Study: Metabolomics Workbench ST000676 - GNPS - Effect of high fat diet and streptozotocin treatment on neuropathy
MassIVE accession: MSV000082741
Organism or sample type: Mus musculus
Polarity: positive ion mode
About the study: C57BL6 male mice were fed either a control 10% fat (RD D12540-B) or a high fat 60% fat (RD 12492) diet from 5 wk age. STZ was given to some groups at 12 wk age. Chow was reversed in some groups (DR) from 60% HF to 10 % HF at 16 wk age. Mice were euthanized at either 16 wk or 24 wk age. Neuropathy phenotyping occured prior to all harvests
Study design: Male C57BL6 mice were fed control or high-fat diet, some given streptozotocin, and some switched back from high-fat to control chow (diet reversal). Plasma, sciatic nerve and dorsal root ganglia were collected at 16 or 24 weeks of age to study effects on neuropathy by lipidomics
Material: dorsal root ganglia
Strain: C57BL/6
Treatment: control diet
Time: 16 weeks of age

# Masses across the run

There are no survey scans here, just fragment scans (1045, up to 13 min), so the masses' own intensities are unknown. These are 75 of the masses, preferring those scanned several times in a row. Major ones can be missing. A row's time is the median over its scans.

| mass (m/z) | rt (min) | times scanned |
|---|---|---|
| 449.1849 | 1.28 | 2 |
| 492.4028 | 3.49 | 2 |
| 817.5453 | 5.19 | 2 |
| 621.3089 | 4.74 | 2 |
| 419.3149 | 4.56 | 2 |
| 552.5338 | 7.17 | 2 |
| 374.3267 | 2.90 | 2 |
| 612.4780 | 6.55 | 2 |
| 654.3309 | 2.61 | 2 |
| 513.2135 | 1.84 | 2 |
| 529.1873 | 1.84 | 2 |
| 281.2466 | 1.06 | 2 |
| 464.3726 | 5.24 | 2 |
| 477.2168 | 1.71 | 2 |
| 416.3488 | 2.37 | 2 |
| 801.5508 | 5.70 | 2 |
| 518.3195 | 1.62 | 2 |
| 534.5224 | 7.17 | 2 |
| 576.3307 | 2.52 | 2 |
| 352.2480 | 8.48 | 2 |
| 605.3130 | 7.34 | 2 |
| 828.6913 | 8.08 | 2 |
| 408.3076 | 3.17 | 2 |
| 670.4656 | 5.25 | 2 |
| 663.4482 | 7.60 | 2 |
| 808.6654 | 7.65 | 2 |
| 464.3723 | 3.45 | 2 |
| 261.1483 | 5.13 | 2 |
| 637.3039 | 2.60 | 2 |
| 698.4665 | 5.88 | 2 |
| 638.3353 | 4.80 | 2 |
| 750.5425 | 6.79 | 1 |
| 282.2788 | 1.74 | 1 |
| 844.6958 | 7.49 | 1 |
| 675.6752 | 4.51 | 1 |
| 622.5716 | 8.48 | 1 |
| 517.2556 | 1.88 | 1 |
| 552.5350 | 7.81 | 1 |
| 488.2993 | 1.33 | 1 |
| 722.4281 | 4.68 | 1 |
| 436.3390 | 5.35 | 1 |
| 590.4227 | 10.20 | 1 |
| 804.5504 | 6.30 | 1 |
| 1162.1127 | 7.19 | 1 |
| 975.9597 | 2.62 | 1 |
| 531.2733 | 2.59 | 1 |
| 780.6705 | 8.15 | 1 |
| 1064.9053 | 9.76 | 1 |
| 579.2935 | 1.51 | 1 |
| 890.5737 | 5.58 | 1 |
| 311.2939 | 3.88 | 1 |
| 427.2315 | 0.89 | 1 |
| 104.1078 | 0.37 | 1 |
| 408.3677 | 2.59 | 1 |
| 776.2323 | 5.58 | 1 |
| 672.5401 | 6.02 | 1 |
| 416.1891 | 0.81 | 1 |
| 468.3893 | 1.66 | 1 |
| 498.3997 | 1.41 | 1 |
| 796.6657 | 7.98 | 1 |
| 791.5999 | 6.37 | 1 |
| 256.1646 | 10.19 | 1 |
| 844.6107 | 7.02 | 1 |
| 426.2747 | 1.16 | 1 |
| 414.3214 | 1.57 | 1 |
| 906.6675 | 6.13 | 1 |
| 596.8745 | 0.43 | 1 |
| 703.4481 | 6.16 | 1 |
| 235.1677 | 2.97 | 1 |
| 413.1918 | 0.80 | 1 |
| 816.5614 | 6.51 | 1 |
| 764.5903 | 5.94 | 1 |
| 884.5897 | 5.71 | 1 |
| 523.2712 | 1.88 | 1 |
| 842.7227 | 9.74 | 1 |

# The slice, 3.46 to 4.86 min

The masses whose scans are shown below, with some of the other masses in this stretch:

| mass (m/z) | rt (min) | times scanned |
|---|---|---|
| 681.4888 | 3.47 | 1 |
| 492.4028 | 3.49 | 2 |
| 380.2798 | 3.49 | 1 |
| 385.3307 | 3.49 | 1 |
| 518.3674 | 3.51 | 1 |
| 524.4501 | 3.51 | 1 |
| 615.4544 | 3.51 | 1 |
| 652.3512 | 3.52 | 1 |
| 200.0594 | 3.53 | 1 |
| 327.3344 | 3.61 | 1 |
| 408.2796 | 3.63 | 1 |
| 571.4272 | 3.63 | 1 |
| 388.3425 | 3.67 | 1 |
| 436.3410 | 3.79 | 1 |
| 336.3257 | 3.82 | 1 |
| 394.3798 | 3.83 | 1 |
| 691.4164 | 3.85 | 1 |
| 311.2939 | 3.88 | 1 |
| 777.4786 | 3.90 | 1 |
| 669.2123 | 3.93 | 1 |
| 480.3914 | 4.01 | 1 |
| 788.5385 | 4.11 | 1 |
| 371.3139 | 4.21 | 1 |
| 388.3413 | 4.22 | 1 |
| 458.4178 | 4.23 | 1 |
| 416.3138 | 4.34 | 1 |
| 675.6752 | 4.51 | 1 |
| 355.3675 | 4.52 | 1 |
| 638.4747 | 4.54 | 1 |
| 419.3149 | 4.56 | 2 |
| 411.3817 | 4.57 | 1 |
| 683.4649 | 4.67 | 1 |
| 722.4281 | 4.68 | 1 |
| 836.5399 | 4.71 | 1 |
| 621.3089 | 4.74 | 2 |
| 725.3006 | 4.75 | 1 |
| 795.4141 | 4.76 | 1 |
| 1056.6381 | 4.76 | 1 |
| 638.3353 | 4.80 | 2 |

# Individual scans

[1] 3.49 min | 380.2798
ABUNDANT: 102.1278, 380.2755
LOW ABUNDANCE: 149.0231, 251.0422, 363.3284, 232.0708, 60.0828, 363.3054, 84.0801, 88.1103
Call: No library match. Tentative formulas, best first: C22H38NO4+, score 0.73. Top candidate: [M+H]+ of C22H37NO4. Under C22H38NO4+: fragment formulas: 149.0231 C8H5O3+, 102.1278 C6H16N+.

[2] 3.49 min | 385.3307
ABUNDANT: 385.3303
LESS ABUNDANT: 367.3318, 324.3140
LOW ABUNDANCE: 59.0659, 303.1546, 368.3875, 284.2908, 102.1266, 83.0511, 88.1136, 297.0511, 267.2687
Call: Tentative composition C23H45O4+. Another ion of the same compound would help confirm this.

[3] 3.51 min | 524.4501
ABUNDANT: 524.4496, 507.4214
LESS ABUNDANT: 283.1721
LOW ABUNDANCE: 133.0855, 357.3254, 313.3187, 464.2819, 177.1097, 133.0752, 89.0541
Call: Tentative composition C28H62NO7+. This scan alone may not settle the call.

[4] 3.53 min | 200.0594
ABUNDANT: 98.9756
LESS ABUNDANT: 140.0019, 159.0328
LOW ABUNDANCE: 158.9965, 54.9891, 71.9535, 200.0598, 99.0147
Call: Reads as calcium adduct ion (CaC7H14NO3+). Estimated probability 0.58.

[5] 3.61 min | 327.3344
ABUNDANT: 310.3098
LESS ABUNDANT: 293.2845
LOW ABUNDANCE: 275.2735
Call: C20H43N2O+; most likely C20H42N2O as [M+H]+. No structure assigned. Estimated probability 0.86.
Peaks:
310.3098: C20H40NO+ (loss of NH3)

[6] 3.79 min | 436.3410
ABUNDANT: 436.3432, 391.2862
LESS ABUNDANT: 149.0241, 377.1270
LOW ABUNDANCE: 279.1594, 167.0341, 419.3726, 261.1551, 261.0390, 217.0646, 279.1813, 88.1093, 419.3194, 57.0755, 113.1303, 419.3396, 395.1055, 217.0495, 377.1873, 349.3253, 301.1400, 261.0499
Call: C26H46NO4+; most likely C26H42O4 as [M+NH4]+. No structure assigned. Estimated probability 0.91. Likely class: Benzene and substituted derivatives.
Peaks:
436.3432: precursor
391.2862: C24H39O4+ (loss of C2H7N)
279.1594: C16H23O4+ (loss of C10H23N)
167.0341: C8H7O4+
149.0241: C8H5O3+

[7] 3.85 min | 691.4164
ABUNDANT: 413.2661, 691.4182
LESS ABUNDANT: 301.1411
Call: Composition C40H60NaO8+; not identified further. Estimated probability 0.94.
Peaks:
691.4182: precursor
413.2661: C24H38NaO4+
301.1411: C16H22NaO4+

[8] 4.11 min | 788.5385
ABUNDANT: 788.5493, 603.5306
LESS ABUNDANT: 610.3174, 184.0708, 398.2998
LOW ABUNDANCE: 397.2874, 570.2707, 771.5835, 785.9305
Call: [M+H]+ of PS 36:2, C42H78NO10P (rule-based lipid annotation).

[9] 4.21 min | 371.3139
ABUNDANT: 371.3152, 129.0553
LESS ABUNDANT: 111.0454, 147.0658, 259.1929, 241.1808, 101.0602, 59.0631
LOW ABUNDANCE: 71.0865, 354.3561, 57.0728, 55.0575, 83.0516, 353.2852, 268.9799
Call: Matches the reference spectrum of Di(2-ethylhexyl) adipate. Formula C22H42O4, ion [M+H]+, structure CCCCC(CC)COC(=O)CCCCC(=O)OCC(CC)CCCC.
Peaks:
371.3152: precursor
241.1808: C14H25O3+ (piece *C(=O)CCCCC(=O)OCC(CC)CCCC)
147.0658: C6H11O4+
129.0553: C6H9O3+
101.0602: C5H9O2+
71.0865: C5H11+

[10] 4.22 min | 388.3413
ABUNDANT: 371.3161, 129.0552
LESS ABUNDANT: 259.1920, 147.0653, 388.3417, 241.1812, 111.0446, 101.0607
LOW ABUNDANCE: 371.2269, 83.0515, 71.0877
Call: Composition C22H46NO4+; not identified further. Estimated probability 1.00. Likely class: Fatty Acyls.
Peaks:
388.3417: precursor
371.3161: C22H43O4+ (loss of NH3)
259.1920: C14H27O4+ (loss of C8H19N)
147.0653: C6H11O4+
129.0552: C6H9O3+
111.0446: C6H7O2+
101.0607: C5H9O2+

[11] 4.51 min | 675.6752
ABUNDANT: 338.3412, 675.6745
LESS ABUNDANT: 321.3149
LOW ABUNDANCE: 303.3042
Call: Composition C44H87N2O2+; not identified further. Estimated probability 0.98. Likely class: Fatty Acyls.
Peaks:
675.6745: precursor
338.3412: C22H44NO+
321.3149: C22H41O+
303.3042: C22H39+

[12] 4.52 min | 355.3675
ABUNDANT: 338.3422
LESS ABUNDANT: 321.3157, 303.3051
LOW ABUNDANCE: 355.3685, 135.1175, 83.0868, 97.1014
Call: Composition C22H47N2O+; not identified further. Estimated probability 0.97.
Peaks:
355.3685: precursor
338.3422: C22H44NO+ (loss of NH3)

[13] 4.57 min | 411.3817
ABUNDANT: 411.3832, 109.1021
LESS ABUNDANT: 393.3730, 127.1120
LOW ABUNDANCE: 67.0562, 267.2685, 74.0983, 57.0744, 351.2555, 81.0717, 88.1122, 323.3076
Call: Composition C26H51O3+; not identified further. Estimated probability 1.00.
Peaks:
411.3832: precursor
393.3730: C26H49O2+ (loss of H2O)
267.2685: C18H35O+ (loss of C8H16O2)
127.1120: C8H15O+
109.1021: C8H13+

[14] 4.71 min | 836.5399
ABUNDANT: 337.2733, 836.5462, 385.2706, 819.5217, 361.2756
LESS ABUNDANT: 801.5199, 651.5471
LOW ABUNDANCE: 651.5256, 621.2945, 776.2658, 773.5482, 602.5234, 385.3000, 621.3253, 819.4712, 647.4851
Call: C46H79NO10P+; most likely C46H75O10P as [M+NH4]+. No structure assigned. Estimated probability 0.97. Likely class: Glycerophospholipids.
Peaks:
836.5462: precursor
819.5217: C46H76O10P+ (loss of NH3)
651.5471: C40H76O4P+ (loss of C6H3NO6)
385.2706: C18H42O6P+
361.2756: C23H37O3+
337.2733: C21H37O3+

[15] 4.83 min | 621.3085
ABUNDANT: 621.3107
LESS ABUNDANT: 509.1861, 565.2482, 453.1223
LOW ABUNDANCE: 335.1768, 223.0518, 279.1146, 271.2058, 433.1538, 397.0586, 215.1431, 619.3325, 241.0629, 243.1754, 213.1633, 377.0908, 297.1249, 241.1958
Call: C33H51O7P2+; most likely C33H50O7P2 as [M+H]+. No structure assigned. Estimated probability 0.94.
Peaks:
621.3107: precursor
565.2482: C29H43O7P2+ (loss of C4H8)
509.1861: C25H35O7P2+ (loss of C8H16)
453.1223: C21H27O7P2+ (loss of C12H24)
433.1538: C19H31O7P2+ (loss of C14H20)
397.0586: C17H19O7P2+
279.1146: C15H20O3P+
271.2058: C19H27O+
223.0518: C11H12O3P+
215.1431: C15H19O+

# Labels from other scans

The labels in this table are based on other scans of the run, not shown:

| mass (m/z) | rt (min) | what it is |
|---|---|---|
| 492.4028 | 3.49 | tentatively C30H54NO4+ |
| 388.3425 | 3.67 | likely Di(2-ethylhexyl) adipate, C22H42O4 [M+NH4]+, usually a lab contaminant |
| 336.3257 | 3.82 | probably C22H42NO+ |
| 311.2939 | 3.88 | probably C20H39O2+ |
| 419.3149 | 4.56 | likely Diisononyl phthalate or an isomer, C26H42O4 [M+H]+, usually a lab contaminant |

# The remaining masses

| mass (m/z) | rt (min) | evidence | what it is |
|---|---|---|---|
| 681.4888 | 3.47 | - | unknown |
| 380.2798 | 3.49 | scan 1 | unknown |
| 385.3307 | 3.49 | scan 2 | tentatively C23H45O4+ |
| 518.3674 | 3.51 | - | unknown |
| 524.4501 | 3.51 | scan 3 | tentatively C28H62NO7+ |
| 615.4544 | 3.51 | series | likely a PEG-type polymer or detergent, one of a series 44.026 Da apart in neutral mass |
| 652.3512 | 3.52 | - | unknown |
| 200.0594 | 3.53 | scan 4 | probably a calcium adduct ion |
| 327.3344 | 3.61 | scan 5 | probably C20H42N2O [M+H]+ |
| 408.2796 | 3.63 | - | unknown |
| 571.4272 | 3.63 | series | likely a PEG-type polymer or detergent, one of a series 44.026 Da apart in neutral mass |
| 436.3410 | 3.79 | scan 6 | probably C26H42O4 [M+NH4]+ |
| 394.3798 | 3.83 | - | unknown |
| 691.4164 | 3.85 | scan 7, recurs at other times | C40H60NaO8+ (perhaps background, or a peak's tail) |
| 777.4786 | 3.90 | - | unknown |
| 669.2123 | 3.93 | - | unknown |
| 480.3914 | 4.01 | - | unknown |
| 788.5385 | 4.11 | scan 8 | PS 36:2, C42H78NO10P [M+H]+ |
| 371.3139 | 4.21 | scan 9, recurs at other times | putatively Di(2-ethylhexyl) adipate, C22H42O4 [M+H]+, usually a lab contaminant (perhaps background, or a peak's tail) |
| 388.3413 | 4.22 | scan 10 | C22H46NO4+ |
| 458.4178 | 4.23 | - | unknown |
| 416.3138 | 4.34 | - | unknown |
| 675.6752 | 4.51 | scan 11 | C44H87N2O2+ |
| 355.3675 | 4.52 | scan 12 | C22H47N2O+ |
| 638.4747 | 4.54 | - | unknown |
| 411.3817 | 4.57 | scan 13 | C26H51O3+ |
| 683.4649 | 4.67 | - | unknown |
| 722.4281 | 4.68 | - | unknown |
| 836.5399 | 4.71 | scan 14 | probably C46H75O10P [M+NH4]+ |
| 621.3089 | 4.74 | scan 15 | probably C33H50O7P2 [M+H]+ |
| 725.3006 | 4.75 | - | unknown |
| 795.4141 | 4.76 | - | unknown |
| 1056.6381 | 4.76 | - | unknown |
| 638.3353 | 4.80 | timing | probably [M+NH4]+ of the molecule that gives 621.3089 (C33H50O7P2) |

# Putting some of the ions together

- At 4.74 min, 2 masses probably come from one molecule, C33H50O7P2: 621.3089 [M+H]+ and 638.3353 [M+NH4]+.